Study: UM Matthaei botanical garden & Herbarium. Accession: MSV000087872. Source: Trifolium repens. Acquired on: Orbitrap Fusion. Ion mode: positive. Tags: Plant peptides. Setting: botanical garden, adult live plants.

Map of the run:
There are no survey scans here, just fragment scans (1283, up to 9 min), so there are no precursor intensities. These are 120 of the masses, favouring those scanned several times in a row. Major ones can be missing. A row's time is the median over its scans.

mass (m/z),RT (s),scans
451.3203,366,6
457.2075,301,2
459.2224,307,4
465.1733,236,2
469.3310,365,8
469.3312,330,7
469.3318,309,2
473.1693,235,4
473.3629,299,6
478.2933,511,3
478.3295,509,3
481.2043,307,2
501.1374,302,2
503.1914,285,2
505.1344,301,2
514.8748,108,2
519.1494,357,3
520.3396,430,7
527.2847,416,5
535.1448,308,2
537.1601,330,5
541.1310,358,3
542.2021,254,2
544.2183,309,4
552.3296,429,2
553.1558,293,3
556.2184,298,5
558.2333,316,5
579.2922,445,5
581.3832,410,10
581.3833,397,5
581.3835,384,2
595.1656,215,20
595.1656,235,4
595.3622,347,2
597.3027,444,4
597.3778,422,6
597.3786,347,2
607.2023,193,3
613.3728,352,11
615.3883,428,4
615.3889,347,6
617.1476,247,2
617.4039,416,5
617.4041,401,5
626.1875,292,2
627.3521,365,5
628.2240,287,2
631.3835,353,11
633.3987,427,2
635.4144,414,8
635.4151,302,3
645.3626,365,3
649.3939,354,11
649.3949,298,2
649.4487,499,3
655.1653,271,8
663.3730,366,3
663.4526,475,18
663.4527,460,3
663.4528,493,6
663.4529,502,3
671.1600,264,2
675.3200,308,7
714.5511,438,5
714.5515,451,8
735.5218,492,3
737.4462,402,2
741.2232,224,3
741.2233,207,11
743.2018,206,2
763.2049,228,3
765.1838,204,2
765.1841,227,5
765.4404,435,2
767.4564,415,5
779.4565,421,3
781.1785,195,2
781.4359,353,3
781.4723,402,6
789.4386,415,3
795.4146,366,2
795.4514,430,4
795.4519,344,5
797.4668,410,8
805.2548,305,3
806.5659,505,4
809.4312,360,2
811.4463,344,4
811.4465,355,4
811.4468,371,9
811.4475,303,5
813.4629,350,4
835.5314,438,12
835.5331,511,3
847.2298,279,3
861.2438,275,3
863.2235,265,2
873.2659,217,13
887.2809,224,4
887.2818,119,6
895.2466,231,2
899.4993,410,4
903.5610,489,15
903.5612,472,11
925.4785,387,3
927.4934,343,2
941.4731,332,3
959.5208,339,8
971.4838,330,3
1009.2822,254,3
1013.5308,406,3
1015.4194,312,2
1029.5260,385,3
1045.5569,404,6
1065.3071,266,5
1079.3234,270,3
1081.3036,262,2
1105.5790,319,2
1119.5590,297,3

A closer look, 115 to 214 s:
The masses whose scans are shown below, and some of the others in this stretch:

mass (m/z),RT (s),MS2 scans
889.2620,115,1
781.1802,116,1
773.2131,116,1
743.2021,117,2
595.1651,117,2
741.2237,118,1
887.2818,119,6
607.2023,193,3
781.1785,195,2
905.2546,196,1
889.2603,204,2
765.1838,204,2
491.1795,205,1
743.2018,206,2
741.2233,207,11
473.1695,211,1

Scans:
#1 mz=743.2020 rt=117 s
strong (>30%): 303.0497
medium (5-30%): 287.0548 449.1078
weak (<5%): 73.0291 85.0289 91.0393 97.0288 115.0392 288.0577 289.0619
Composition C32H39O20+; not identified further. Estimated probability 1.00.
Fragment ions:
- 287.0548 C15H11O6+
- 303.0497 C15H11O7+
- 449.1078 C21H21O11+

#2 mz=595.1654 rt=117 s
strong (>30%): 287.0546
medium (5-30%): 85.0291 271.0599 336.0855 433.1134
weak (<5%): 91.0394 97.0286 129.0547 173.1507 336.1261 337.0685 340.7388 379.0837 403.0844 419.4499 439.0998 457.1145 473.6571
Composition C27H31O15+; not identified further. Estimated probability 1.00.
Fragment ions:
- 85.0291 C4H5O2+
- 271.0599 C15H11O5+
- 287.0546 C15H11O6+
- 433.1134 C21H21O10+

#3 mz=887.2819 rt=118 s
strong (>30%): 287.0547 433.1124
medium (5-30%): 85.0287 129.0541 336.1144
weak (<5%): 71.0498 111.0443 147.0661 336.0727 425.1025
[M+H]+ of C39H50O23; a weak lead is Astrasikokioside I, CC1OC(OCC2OC(Oc3c(-c4ccc(O)cc4)oc4cc(OC5OC(C)C(O)C(O)C5O)cc(O)c4c3=O)C(OC3OC(C)C(O)C(O)C3O)C(O)C2O)C(O)C(O)C1O or something close to it. Estimated probability 0.53. Class: Flavonoids.
Candidates for C39H50O23 [M+H]+, with the chance of each:
- Astrasikokioside I, CC1OC(OCC2OC(Oc3c(-c4ccc(O)cc4)oc4cc(OC5OC(C)C(O)C(O)C5O)cc(O)c4c3=O)C(OC3OC(C)C(O)C(O)C3O)C(O)C2O)C(O)C(O)C1O: 0.27
- Kaempferol 3-isorhamninoside-7-rhamnoside, CC1OC(Oc2cc(O)c3c(=O)c(OC4OC(COC5OC(C)C(OC6OC(C)C(O)C(O)C6O)C(O)C5O)C(O)C(O)C4O)c(-c4ccc(O)cc4)oc3c2)C(O)C(O)C1O: 0.07
- CC1OC(Oc2cc(O)c3c(=O)c(OC4OC(COC5OC(C)C(O)C(O)C5OC5OC(C)C(O)C(O)C5O)C(O)C(O)C4O)c(-c4ccc(O)cc4)oc3c2)C(O)C(O)C1O: 0.04
- none of these: 0.62
Fragment ions:
- 71.0498 C4H7O+
- 85.0287 C4H5O2+
- 129.0541 C6H9O3+
- 287.0547 C15H11O6+
- 433.1124 C21H21O10+

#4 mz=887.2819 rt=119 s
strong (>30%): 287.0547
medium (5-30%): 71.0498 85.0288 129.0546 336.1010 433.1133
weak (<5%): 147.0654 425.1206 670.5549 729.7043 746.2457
[M+H]+ of C39H50O23; a weak lead is Astrasikokioside I, CC1OC(OCC2OC(Oc3c(-c4ccc(O)cc4)oc4cc(OC5OC(C)C(O)C(O)C5O)cc(O)c4c3=O)C(OC3OC(C)C(O)C(O)C3O)C(O)C2O)C(O)C(O)C1O or something close to it. Estimated probability 0.53. Class: Flavonoids.
Candidates for C39H50O23 [M+H]+, with the chance of each:
- Astrasikokioside I, CC1OC(OCC2OC(Oc3c(-c4ccc(O)cc4)oc4cc(OC5OC(C)C(O)C(O)C5O)cc(O)c4c3=O)C(OC3OC(C)C(O)C(O)C3O)C(O)C2O)C(O)C(O)C1O: 0.27
- Kaempferol 3-isorhamninoside-7-rhamnoside, CC1OC(Oc2cc(O)c3c(=O)c(OC4OC(COC5OC(C)C(OC6OC(C)C(O)C(O)C6O)C(O)C5O)C(O)C(O)C4O)c(-c4ccc(O)cc4)oc3c2)C(O)C(O)C1O: 0.07
- CC1OC(Oc2cc(O)c3c(=O)c(OC4OC(COC5OC(C)C(O)C(O)C5OC5OC(C)C(O)C(O)C5O)C(O)C(O)C4O)c(-c4ccc(O)cc4)oc3c2)C(O)C(O)C1O: 0.04
- none of these: 0.62
Fragment ions:
- 71.0498 C4H7O+
- 85.0288 C4H5O2+
- 129.0546 C6H9O3+
- 287.0547 C15H11O6+
- 433.1133 C21H21O10+

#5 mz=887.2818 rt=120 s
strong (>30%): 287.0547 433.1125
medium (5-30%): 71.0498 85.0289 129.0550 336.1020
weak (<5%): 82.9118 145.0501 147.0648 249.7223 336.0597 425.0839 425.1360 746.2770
[M+H]+ of C39H50O23; a weak lead is Astrasikokioside I, CC1OC(OCC2OC(Oc3c(-c4ccc(O)cc4)oc4cc(OC5OC(C)C(O)C(O)C5O)cc(O)c4c3=O)C(OC3OC(C)C(O)C(O)C3O)C(O)C2O)C(O)C(O)C1O or something close to it. Estimated probability 0.53. Class: Flavonoids.
Candidates for C39H50O23 [M+H]+, with the chance of each:
- Astrasikokioside I, CC1OC(OCC2OC(Oc3c(-c4ccc(O)cc4)oc4cc(OC5OC(C)C(O)C(O)C5O)cc(O)c4c3=O)C(OC3OC(C)C(O)C(O)C3O)C(O)C2O)C(O)C(O)C1O: 0.27
- Kaempferol 3-isorhamninoside-7-rhamnoside, CC1OC(Oc2cc(O)c3c(=O)c(OC4OC(COC5OC(C)C(OC6OC(C)C(O)C(O)C6O)C(O)C5O)C(O)C(O)C4O)c(-c4ccc(O)cc4)oc3c2)C(O)C(O)C1O: 0.07
- CC1OC(Oc2cc(O)c3c(=O)c(OC4OC(COC5OC(C)C(O)C(O)C5OC5OC(C)C(O)C(O)C5O)C(O)C(O)C4O)c(-c4ccc(O)cc4)oc3c2)C(O)C(O)C1O: 0.04
- none of these: 0.62
Fragment ions:
- 71.0498 C4H7O+
- 85.0289 C4H5O2+
- 129.0550 C6H9O3+
- 287.0547 C15H11O6+
- 433.1125 C21H21O10+

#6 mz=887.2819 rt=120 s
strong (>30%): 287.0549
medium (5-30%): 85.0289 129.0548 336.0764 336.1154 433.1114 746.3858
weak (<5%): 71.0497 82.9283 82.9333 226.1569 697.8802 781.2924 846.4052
[M+H]+ of C39H50O23; a weak lead is Astrasikokioside I, CC1OC(OCC2OC(Oc3c(-c4ccc(O)cc4)oc4cc(OC5OC(C)C(O)C(O)C5O)cc(O)c4c3=O)C(OC3OC(C)C(O)C(O)C3O)C(O)C2O)C(O)C(O)C1O or something close to it. Estimated probability 0.53.
Candidates for C39H50O23 [M+H]+, with the chance of each:
- Astrasikokioside I, CC1OC(OCC2OC(Oc3c(-c4ccc(O)cc4)oc4cc(OC5OC(C)C(O)C(O)C5O)cc(O)c4c3=O)C(OC3OC(C)C(O)C(O)C3O)C(O)C2O)C(O)C(O)C1O: 0.27
- Kaempferol 3-isorhamninoside-7-rhamnoside, CC1OC(Oc2cc(O)c3c(=O)c(OC4OC(COC5OC(C)C(OC6OC(C)C(O)C(O)C6O)C(O)C5O)C(O)C(O)C4O)c(-c4ccc(O)cc4)oc3c2)C(O)C(O)C1O: 0.07
- CC1OC(Oc2cc(O)c3c(=O)c(OC4OC(COC5OC(C)C(O)C(O)C5OC5OC(C)C(O)C(O)C5O)C(O)C(O)C4O)c(-c4ccc(O)cc4)oc3c2)C(O)C(O)C1O: 0.04
- none of these: 0.62
Fragment ions:
- 85.0289 C4H5O2+
- 129.0548 C6H9O3+
- 287.0549 C15H11O6+
- 433.1114 C21H21O10+

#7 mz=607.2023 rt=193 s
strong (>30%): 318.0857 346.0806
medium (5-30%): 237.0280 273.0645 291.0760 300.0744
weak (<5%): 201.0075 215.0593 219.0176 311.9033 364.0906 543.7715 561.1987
Tentative composition C27H36NaO14+. This scan alone may not settle the call. Much of the strong signal is not assigned to this ion.

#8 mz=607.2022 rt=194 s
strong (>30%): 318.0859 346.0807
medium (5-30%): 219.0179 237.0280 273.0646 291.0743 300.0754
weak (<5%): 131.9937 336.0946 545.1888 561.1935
Tentative composition C27H36NaO14+. This scan alone may not settle the call. Much of the strong signal is not assigned to this ion.

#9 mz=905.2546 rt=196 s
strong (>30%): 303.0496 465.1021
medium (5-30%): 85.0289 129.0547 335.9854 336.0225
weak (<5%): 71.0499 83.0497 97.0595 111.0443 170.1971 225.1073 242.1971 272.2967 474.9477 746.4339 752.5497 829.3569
C38H49O25+; most likely C38H48O25 as [M+H]+. No structure assigned. Estimated probability 0.97.
Fragment ions:
- 85.0289 C4H5O2+
- 129.0547 C6H9O3+
- 303.0496 C15H11O7+
- 465.1021 C21H21O12+

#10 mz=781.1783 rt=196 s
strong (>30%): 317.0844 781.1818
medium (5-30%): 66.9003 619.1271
[M+Na]+ of C32H38O21; a weak lead is Peltatoside 7-O-beta-glucopyranoside, O=c1c(OC2OC(COC3OCC(O)C(O)C3O)C(O)C(O)C2O)c(-c2ccc(O)c(O)c2)oc2cc(OC3OC(CO)C(O)C(O)C3O)cc(O)c12 or something close to it. Estimated probability 0.51.
Candidates for C32H38O21 [M+Na]+, with the chance of each:
- Peltatoside 7-O-beta-glucopyranoside, O=c1c(OC2OC(COC3OCC(O)C(O)C3O)C(O)C(O)C2O)c(-c2ccc(O)c(O)c2)oc2cc(OC3OC(CO)C(O)C(O)C3O)cc(O)c12: 0.37
- O=c1c(OC2OC(CO)C(O)C(O)C2OC2OCC(O)C(O)C2O)c(-c2ccc(O)c(OC3OC(CO)C(O)C(O)C3O)c2)oc2cc(O)cc(O)c12: 0.08
- O=c1c(OC2OC(CO)C(O)C(O)C2OC2OCC(O)(CO)C2O)c(-c2ccc(O)c(O)c2)oc2cc(OC3OC(CO)C(O)C(O)C3O)cc(O)c12: 0.06
- O=c1c(OC2OC(CO)C(O)C(O)C2OC2OCC(O)C(O)C2O)c(-c2ccc(O)c(O)c2)oc2cc(OC3OC(CO)C(O)C(O)C3O)cc(O)c12: 0.06
- none of these: 0.43
Fragment ions:
- 317.0844 C11H18NaO9+
- 619.1271 C26H28NaO16+
- 781.1818 precursor

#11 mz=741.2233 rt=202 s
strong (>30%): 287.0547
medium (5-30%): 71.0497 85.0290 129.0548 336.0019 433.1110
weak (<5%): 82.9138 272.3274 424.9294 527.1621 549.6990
C33H41O19+; most likely C33H40O19 as [M+H]+. No structure assigned. Estimated probability 0.99.
Candidates for C33H40O19 [M+H]+, with the chance of each:
- Kaempferol-3-Glucoside-2''-Rhamnoside-7-Rhamnoside, CC1OC(Oc2cc(O)c3c(=O)c(OC4OC(CO)C(O)C(O)C4OC4OC(C)C(O)C(O)C4O)c(-c4ccc(O)cc4)oc3c2)C(O)C(O)C1O: 0.16
- CC1OC(Oc2cc(O)c3c(=O)c(OC4OC(C)C(O)C(O)C4OC4OC(CO)C(O)C(O)C4O)c(-c4ccc(O)cc4)oc3c2)C(O)C(O)C1O: 0.10
- CC1OC(Oc2c(-c3ccc(O)cc3)oc3cc(OC4OC(CO)C(O)C(O)C4OC4OC(C)C(O)C(O)C4O)cc(O)c3c2=O)C(O)C(O)C1O: 0.09
- CC1OC(Oc2cc(O)c3c(=O)c(OC4OC(C)C(OC5OC(CO)C(O)C(O)C5O)C(O)C4O)c(-c4ccc(O)cc4)oc3c2)C(O)C(O)C1O: 0.08
- none of these: 0.57
Fragment ions:
- 71.0497 C4H7O+
- 85.0290 C4H5O2+
- 129.0548 C6H9O3+
- 287.0547 C15H11O6+

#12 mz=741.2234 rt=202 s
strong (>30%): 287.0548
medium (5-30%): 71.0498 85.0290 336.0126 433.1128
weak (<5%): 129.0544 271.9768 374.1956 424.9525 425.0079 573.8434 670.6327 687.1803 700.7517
C33H41O19+; most likely C33H40O19 as [M+H]+. No structure assigned. Estimated probability 0.99.
Candidates for C33H40O19 [M+H]+, with the chance of each:
- Kaempferol-3-Glucoside-2''-Rhamnoside-7-Rhamnoside, CC1OC(Oc2cc(O)c3c(=O)c(OC4OC(CO)C(O)C(O)C4OC4OC(C)C(O)C(O)C4O)c(-c4ccc(O)cc4)oc3c2)C(O)C(O)C1O: 0.16
- CC1OC(Oc2cc(O)c3c(=O)c(OC4OC(C)C(O)C(O)C4OC4OC(CO)C(O)C(O)C4O)c(-c4ccc(O)cc4)oc3c2)C(O)C(O)C1O: 0.10
- CC1OC(Oc2c(-c3ccc(O)cc3)oc3cc(OC4OC(CO)C(O)C(O)C4OC4OC(C)C(O)C(O)C4O)cc(O)c3c2=O)C(O)C(O)C1O: 0.09
- CC1OC(Oc2cc(O)c3c(=O)c(OC4OC(C)C(OC5OC(CO)C(O)C(O)C5O)C(O)C4O)c(-c4ccc(O)cc4)oc3c2)C(O)C(O)C1O: 0.08
- none of these: 0.57
Fragment ions:
- 71.0498 C4H7O+
- 85.0290 C4H5O2+
- 129.0544 C6H9O3+
- 287.0548 C15H11O6+
- 433.1128 C21H21O10+

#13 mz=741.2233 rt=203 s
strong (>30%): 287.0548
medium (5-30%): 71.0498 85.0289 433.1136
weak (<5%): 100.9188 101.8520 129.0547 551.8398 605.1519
C33H41O19+; most likely C33H40O19 as [M+H]+. No structure assigned. Estimated probability 1.00.
Candidates for C33H40O19 [M+H]+, with the chance of each:
- Kaempferol-3-Glucoside-2''-Rhamnoside-7-Rhamnoside, CC1OC(Oc2cc(O)c3c(=O)c(OC4OC(CO)C(O)C(O)C4OC4OC(C)C(O)C(O)C4O)c(-c4ccc(O)cc4)oc3c2)C(O)C(O)C1O: 0.16
- CC1OC(Oc2cc(O)c3c(=O)c(OC4OC(C)C(O)C(O)C4OC4OC(CO)C(O)C(O)C4O)c(-c4ccc(O)cc4)oc3c2)C(O)C(O)C1O: 0.10
- CC1OC(Oc2c(-c3ccc(O)cc3)oc3cc(OC4OC(CO)C(O)C(O)C4OC4OC(C)C(O)C(O)C4O)cc(O)c3c2=O)C(O)C(O)C1O: 0.09
- CC1OC(Oc2cc(O)c3c(=O)c(OC4OC(C)C(OC5OC(CO)C(O)C(O)C5O)C(O)C4O)c(-c4ccc(O)cc4)oc3c2)C(O)C(O)C1O: 0.08
- none of these: 0.57
Fragment ions:
- 71.0498 C4H7O+
- 85.0289 C4H5O2+
- 129.0547 C6H9O3+
- 287.0548 C15H11O6+
- 433.1136 C21H21O10+

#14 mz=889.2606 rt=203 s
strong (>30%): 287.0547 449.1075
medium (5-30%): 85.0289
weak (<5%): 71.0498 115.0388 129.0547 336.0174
[M+H]+ of C38H48O24; a weak lead is CC1OC(OCC2OC(Oc3c(-c4ccc(O)cc4)oc4cc(OC5OC(CO)C(O)C(O)C5O)cc(O)c4c3=O)C(OC3OCC(O)C(O)C3O)C(O)C2O)C(O)C(O)C1O or something close to it. Estimated probability 0.52. Class: Flavonoids.
Fragment ions:
- 71.0498 C4H7O+
- 85.0289 C4H5O2+
- 287.0547 C15H11O6+
- 449.1075 C21H21O11+

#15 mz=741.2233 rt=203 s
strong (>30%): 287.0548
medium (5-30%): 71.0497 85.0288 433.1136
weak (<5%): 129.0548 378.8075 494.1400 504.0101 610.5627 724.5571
C33H41O19+; most likely C33H40O19 as [M+H]+. No structure assigned. Estimated probability 1.00.
Candidates for C33H40O19 [M+H]+, with the chance of each:
- Kaempferol-3-Glucoside-2''-Rhamnoside-7-Rhamnoside, CC1OC(Oc2cc(O)c3c(=O)c(OC4OC(CO)C(O)C(O)C4OC4OC(C)C(O)C(O)C4O)c(-c4ccc(O)cc4)oc3c2)C(O)C(O)C1O: 0.16
- CC1OC(Oc2cc(O)c3c(=O)c(OC4OC(C)C(O)C(O)C4OC4OC(CO)C(O)C(O)C4O)c(-c4ccc(O)cc4)oc3c2)C(O)C(O)C1O: 0.10
- CC1OC(Oc2c(-c3ccc(O)cc3)oc3cc(OC4OC(CO)C(O)C(O)C4OC4OC(C)C(O)C(O)C4O)cc(O)c3c2=O)C(O)C(O)C1O: 0.09
- CC1OC(Oc2cc(O)c3c(=O)c(OC4OC(C)C(OC5OC(CO)C(O)C(O)C5O)C(O)C4O)c(-c4ccc(O)cc4)oc3c2)C(O)C(O)C1O: 0.08
- none of these: 0.57
Fragment ions:
- 71.0497 C4H7O+
- 85.0288 C4H5O2+
- 287.0548 C15H11O6+
- 433.1136 C21H21O10+

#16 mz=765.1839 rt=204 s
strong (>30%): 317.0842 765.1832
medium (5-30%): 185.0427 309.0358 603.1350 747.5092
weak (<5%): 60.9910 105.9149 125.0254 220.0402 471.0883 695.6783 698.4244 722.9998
C32H38NaO20+; most likely C32H38O20 as [M+Na]+. No structure assigned. Estimated probability 0.97. Class: Flavonoids.
Candidates for C32H38O20 [M+Na]+, with the chance of each:
- O=c1c(OC2OC(CO)C(O)C(O)C2OC2OCC(O)C(O)C2O)c(-c2ccc(O)cc2)oc2cc(OC3OC(CO)C(O)C(O)C3O)cc(O)c12: 0.15
- none of these: 0.85
Fragment ions:
- 185.0427 C6H10NaO5+
- 309.0358 C15H10NaO6+
- 317.0842 C11H18NaO9+
- 471.0883 C21H20NaO11+
- 765.1832 precursor

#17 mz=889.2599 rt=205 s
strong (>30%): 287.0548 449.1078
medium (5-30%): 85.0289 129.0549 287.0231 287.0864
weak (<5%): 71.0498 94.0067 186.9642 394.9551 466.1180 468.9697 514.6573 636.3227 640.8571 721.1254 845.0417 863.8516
[M+H]+ of C38H48O24; a weak lead is CC1OC(OCC2OC(Oc3c(-c4ccc(O)cc4)oc4cc(OC5OC(CO)C(O)C(O)C5O)cc(O)c4c3=O)C(OC3OCC(O)C(O)C3O)C(O)C2O)C(O)C(O)C1O or something close to it. Estimated probability 0.52.
Fragment ions:
- 71.0498 C4H7O+
- 85.0289 C4H5O2+
- 129.0549 C6H9O3+
- 287.0548 C15H11O6+
- 449.1078 C21H21O11+

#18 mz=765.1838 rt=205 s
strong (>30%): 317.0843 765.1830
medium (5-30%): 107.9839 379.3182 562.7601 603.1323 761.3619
C32H38NaO20+; most likely C32H38O20 as [M+Na]+. No structure assigned. Estimated probability 0.74.
Candidates for C32H38O20 [M+Na]+, with the chance of each:
- O=c1c(OC2OC(CO)C(O)C(O)C2OC2OCC(O)C(O)C2O)c(-c2ccc(OC3OC(CO)C(O)C(O)C3O)cc2)oc2cc(O)cc(O)c12: 0.20
- O=c1c(OC2OC(COC3OCC(O)C(O)C3O)C(O)C(O)C2O)c(-c2ccc(O)cc2)oc2cc(OC3OC(CO)C(O)C(O)C3O)cc(O)c12: 0.07
- O=c1c(OC2OC(CO)C(O)C(O)C2OC2OC(CO)C(O)C2O)c(-c2ccc(O)cc2)oc2cc(OC3OC(CO)C(O)C(O)C3O)cc(O)c12 (in silico): 0.03
- O=c1c(OC2OC(COC3OC(CO)C(O)C3O)C(O)C(O)C2O)c(-c2ccc(OC3OC(CO)C(O)C(O)C3O)cc2)oc2cc(O)cc(O)c12 (in silico): 0.03
- none of these: 0.67
Fragment ions:
- 317.0843 C11H18NaO9+
- 603.1323 C26H28NaO15+
- 765.1830 precursor

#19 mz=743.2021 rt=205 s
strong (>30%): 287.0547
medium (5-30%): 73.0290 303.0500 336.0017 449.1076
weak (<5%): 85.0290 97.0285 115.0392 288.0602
Appears at about the same time as scan 16, and together they fit one molecule, C32H38O20, as [M+Na]+ there and [M+H]+ here. So this ion is probably C32H39O20+.
Fragment ions:
- 73.0290 C3H5O2+
- 85.0290 C4H5O2+
- 287.0547 C15H11O6+
- 303.0500 C15H11O7+
- 449.1076 C21H21O11+

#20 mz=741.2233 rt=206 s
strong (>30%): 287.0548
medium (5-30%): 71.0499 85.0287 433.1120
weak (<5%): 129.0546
C33H41O19+; most likely C33H40O19 as [M+H]+. No structure assigned. Estimated probability 1.00.
Candidates for C33H40O19 [M+H]+, with the chance of each:
- Kaempferol-3-Glucoside-2''-Rhamnoside-7-Rhamnoside, CC1OC(Oc2cc(O)c3c(=O)c(OC4OC(CO)C(O)C(O)C4OC4OC(C)C(O)C(O)C4O)c(-c4ccc(O)cc4)oc3c2)C(O)C(O)C1O: 0.16
- CC1OC(Oc2cc(O)c3c(=O)c(OC4OC(C)C(O)C(O)C4OC4OC(CO)C(O)C(O)C4O)c(-c4ccc(O)cc4)oc3c2)C(O)C(O)C1O: 0.10
- CC1OC(Oc2c(-c3ccc(O)cc3)oc3cc(OC4OC(CO)C(O)C(O)C4OC4OC(C)C(O)C(O)C4O)cc(O)c3c2=O)C(O)C(O)C1O: 0.09
- CC1OC(Oc2cc(O)c3c(=O)c(OC4OC(C)C(OC5OC(CO)C(O)C(O)C5O)C(O)C4O)c(-c4ccc(O)cc4)oc3c2)C(O)C(O)C1O: 0.08
- none of these: 0.57
Fragment ions:
- 71.0499 C4H7O+
- 85.0287 C4H5O2+
- 129.0546 C6H9O3+
- 287.0548 C15H11O6+
- 433.1120 C21H21O10+

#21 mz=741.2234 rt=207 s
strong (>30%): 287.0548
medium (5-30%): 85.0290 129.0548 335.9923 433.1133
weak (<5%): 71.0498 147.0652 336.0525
C33H41O19+; most likely C33H40O19 as [M+H]+. No structure assigned. Estimated probability 0.99.
Candidates for C33H40O19 [M+H]+, with the chance of each:
- Kaempferol-3-Glucoside-2''-Rhamnoside-7-Rhamnoside, CC1OC(Oc2cc(O)c3c(=O)c(OC4OC(CO)C(O)C(O)C4OC4OC(C)C(O)C(O)C4O)c(-c4ccc(O)cc4)oc3c2)C(O)C(O)C1O: 0.16
- CC1OC(Oc2cc(O)c3c(=O)c(OC4OC(C)C(O)C(O)C4OC4OC(CO)C(O)C(O)C4O)c(-c4ccc(O)cc4)oc3c2)C(O)C(O)C1O: 0.10
- CC1OC(Oc2c(-c3ccc(O)cc3)oc3cc(OC4OC(CO)C(O)C(O)C4OC4OC(C)C(O)C(O)C4O)cc(O)c3c2=O)C(O)C(O)C1O: 0.09
- CC1OC(Oc2cc(O)c3c(=O)c(OC4OC(C)C(OC5OC(CO)C(O)C(O)C5O)C(O)C4O)c(-c4ccc(O)cc4)oc3c2)C(O)C(O)C1O: 0.08
- none of these: 0.57
Fragment ions:
- 71.0498 C4H7O+
- 85.0290 C4H5O2+
- 129.0548 C6H9O3+
- 287.0548 C15H11O6+
- 433.1133 C21H21O10+

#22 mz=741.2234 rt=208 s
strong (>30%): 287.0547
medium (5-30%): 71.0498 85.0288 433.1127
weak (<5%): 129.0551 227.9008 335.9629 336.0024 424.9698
C33H41O19+; most likely C33H40O19 as [M+H]+. No structure assigned. Estimated probability 0.99.
Candidates for C33H40O19 [M+H]+, with the chance of each:
- Kaempferol-3-Glucoside-2''-Rhamnoside-7-Rhamnoside, CC1OC(Oc2cc(O)c3c(=O)c(OC4OC(CO)C(O)C(O)C4OC4OC(C)C(O)C(O)C4O)c(-c4ccc(O)cc4)oc3c2)C(O)C(O)C1O: 0.16
- CC1OC(Oc2cc(O)c3c(=O)c(OC4OC(C)C(O)C(O)C4OC4OC(CO)C(O)C(O)C4O)c(-c4ccc(O)cc4)oc3c2)C(O)C(O)C1O: 0.10
- CC1OC(Oc2c(-c3ccc(O)cc3)oc3cc(OC4OC(CO)C(O)C(O)C4OC4OC(C)C(O)C(O)C4O)cc(O)c3c2=O)C(O)C(O)C1O: 0.09
- CC1OC(Oc2cc(O)c3c(=O)c(OC4OC(C)C(OC5OC(CO)C(O)C(O)C5O)C(O)C4O)c(-c4ccc(O)cc4)oc3c2)C(O)C(O)C1O: 0.08
- none of these: 0.57
Fragment ions:
- 71.0498 C4H7O+
- 85.0288 C4H5O2+
- 129.0551 C6H9O3+
- 287.0547 C15H11O6+
- 433.1127 C21H21O10+

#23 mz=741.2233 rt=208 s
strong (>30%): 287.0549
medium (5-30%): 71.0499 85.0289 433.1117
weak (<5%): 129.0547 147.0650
C33H41O19+; most likely C33H40O19 as [M+H]+. No structure assigned. Estimated probability 1.00.
Candidates for C33H40O19 [M+H]+, with the chance of each:
- Kaempferol-3-Glucoside-2''-Rhamnoside-7-Rhamnoside, CC1OC(Oc2cc(O)c3c(=O)c(OC4OC(CO)C(O)C(O)C4OC4OC(C)C(O)C(O)C4O)c(-c4ccc(O)cc4)oc3c2)C(O)C(O)C1O: 0.16
- CC1OC(Oc2cc(O)c3c(=O)c(OC4OC(C)C(O)C(O)C4OC4OC(CO)C(O)C(O)C4O)c(-c4ccc(O)cc4)oc3c2)C(O)C(O)C1O: 0.10
- CC1OC(Oc2c(-c3ccc(O)cc3)oc3cc(OC4OC(CO)C(O)C(O)C4OC4OC(C)C(O)C(O)C4O)cc(O)c3c2=O)C(O)C(O)C1O: 0.09
- CC1OC(Oc2cc(O)c3c(=O)c(OC4OC(C)C(OC5OC(CO)C(O)C(O)C5O)C(O)C4O)c(-c4ccc(O)cc4)oc3c2)C(O)C(O)C1O: 0.08
- none of these: 0.57
Fragment ions:
- 71.0499 C4H7O+
- 85.0289 C4H5O2+
- 129.0547 C6H9O3+
- 287.0549 C15H11O6+
- 433.1117 C21H21O10+

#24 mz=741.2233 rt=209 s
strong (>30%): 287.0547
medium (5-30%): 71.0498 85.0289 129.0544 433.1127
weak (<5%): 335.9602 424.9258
C33H41O19+; most likely C33H40O19 as [M+H]+. No structure assigned. Estimated probability 1.00.
Candidates for C33H40O19 [M+H]+, with the chance of each:
- Kaempferol-3-Glucoside-2''-Rhamnoside-7-Rhamnoside, CC1OC(Oc2cc(O)c3c(=O)c(OC4OC(CO)C(O)C(O)C4OC4OC(C)C(O)C(O)C4O)c(-c4ccc(O)cc4)oc3c2)C(O)C(O)C1O: 0.16
- CC1OC(Oc2cc(O)c3c(=O)c(OC4OC(C)C(O)C(O)C4OC4OC(CO)C(O)C(O)C4O)c(-c4ccc(O)cc4)oc3c2)C(O)C(O)C1O: 0.10
- CC1OC(Oc2c(-c3ccc(O)cc3)oc3cc(OC4OC(CO)C(O)C(O)C4OC4OC(C)C(O)C(O)C4O)cc(O)c3c2=O)C(O)C(O)C1O: 0.09
- CC1OC(Oc2cc(O)c3c(=O)c(OC4OC(C)C(OC5OC(CO)C(O)C(O)C5O)C(O)C4O)c(-c4ccc(O)cc4)oc3c2)C(O)C(O)C1O: 0.08
- none of these: 0.57
Fragment ions:
- 71.0498 C4H7O+
- 85.0289 C4H5O2+
- 129.0544 C6H9O3+
- 287.0547 C15H11O6+
- 433.1127 C21H21O10+

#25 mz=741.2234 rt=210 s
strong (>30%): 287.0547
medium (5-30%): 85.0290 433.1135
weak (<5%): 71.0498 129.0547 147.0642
C33H41O19+; most likely C33H40O19 as [M+H]+. No structure assigned. Estimated probability 1.00.
Candidates for C33H40O19 [M+H]+, with the chance of each:
- Kaempferol-3-Glucoside-2''-Rhamnoside-7-Rhamnoside, CC1OC(Oc2cc(O)c3c(=O)c(OC4OC(CO)C(O)C(O)C4OC4OC(C)C(O)C(O)C4O)c(-c4ccc(O)cc4)oc3c2)C(O)C(O)C1O: 0.16
- CC1OC(Oc2cc(O)c3c(=O)c(OC4OC(C)C(O)C(O)C4OC4OC(CO)C(O)C(O)C4O)c(-c4ccc(O)cc4)oc3c2)C(O)C(O)C1O: 0.10
- CC1OC(Oc2c(-c3ccc(O)cc3)oc3cc(OC4OC(CO)C(O)C(O)C4OC4OC(C)C(O)C(O)C4O)cc(O)c3c2=O)C(O)C(O)C1O: 0.09
- CC1OC(Oc2cc(O)c3c(=O)c(OC4OC(C)C(OC5OC(CO)C(O)C(O)C5O)C(O)C4O)c(-c4ccc(O)cc4)oc3c2)C(O)C(O)C1O: 0.08
- none of these: 0.57
Fragment ions:
- 71.0498 C4H7O+
- 85.0290 C4H5O2+
- 129.0547 C6H9O3+
- 287.0547 C15H11O6+
- 433.1135 C21H21O10+

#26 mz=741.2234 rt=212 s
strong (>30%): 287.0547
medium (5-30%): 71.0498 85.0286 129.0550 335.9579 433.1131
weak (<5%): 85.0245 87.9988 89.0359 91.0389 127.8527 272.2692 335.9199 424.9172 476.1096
C33H41O19+; most likely C33H40O19 as [M+H]+. No structure assigned. Estimated probability 0.94.
Candidates for C33H40O19 [M+H]+, with the chance of each:
- CC1OC(Oc2cc(O)c3c(=O)c(OC4OC(C)C(O)C(O)C4OC4OC(CO)C(O)C(O)C4O)c(-c4ccc(O)cc4)oc3c2)C(O)C(O)C1O: 0.13
- CC1OC(Oc2cc(O)c3c(=O)c(OC4OC(C)C(OC5OC(CO)C(O)C(O)C5O)C(O)C4O)c(-c4ccc(O)cc4)oc3c2)C(O)C(O)C1O: 0.13
- Kaempferol-3-Glucoside-2''-Rhamnoside-7-Rhamnoside, CC1OC(Oc2cc(O)c3c(=O)c(OC4OC(CO)C(O)C(O)C4OC4OC(C)C(O)C(O)C4O)c(-c4ccc(O)cc4)oc3c2)C(O)C(O)C1O: 0.08
- CC1OC(Oc2c(-c3ccc(O)cc3)oc3cc(OC4OC(CO)C(O)C(O)C4OC4OC(C)C(O)C(O)C4O)cc(O)c3c2=O)C(O)C(O)C1O: 0.08
- none of these: 0.58
Fragment ions:
- 71.0498 C4H7O+
- 85.0286 C4H5O2+
- 129.0550 C6H9O3+
- 287.0547 C15H11O6+
- 433.1131 C21H21O10+

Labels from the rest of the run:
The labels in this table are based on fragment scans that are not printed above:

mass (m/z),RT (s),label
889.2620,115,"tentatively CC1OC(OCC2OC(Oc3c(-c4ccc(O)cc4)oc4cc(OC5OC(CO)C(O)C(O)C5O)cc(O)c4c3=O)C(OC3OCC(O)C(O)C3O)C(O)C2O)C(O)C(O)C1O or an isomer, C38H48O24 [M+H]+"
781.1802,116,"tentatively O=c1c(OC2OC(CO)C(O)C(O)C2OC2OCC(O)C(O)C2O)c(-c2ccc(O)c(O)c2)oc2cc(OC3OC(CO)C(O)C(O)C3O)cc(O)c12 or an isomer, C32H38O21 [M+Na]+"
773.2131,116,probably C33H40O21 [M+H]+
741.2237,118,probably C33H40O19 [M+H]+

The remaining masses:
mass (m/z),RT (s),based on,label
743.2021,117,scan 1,C32H39O20+
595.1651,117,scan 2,C27H31O15+
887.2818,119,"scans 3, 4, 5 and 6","tentatively Astrasikokioside I or an isomer, C39H50O23 [M+H]+"
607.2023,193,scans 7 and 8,tentatively C27H36NaO14+ (the spectrum may be mixed)
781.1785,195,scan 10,"tentatively Peltatoside 7-O-beta-glucopyranoside or an isomer, C32H38O21 [M+Na]+"
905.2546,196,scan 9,probably C38H48O25 [M+H]+
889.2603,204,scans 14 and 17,"tentatively CC1OC(OCC2OC(Oc3c(-c4ccc(O)cc4)oc4cc(OC5OC(CO)C(O)C(O)C5O)cc(O)c4c3=O)C(OC3OCC(O)C(O)C3O)C(O)C2O)C(O)C(O)C1O or an isomer, C38H48O24 [M+H]+"
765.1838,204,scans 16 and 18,probably C32H38O20 [M+Na]+
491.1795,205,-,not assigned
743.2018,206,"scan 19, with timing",probably [M+H]+ of the molecule that gives 765.1838 (C32H38O20)
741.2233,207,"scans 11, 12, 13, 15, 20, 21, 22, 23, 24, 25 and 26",probably C33H40O19 [M+H]+
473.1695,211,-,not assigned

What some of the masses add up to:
- At 204 s, 2 masses probably come from one molecule, C32H38O20: 765.1838 [M+Na]+ and 743.2018 [M+H]+.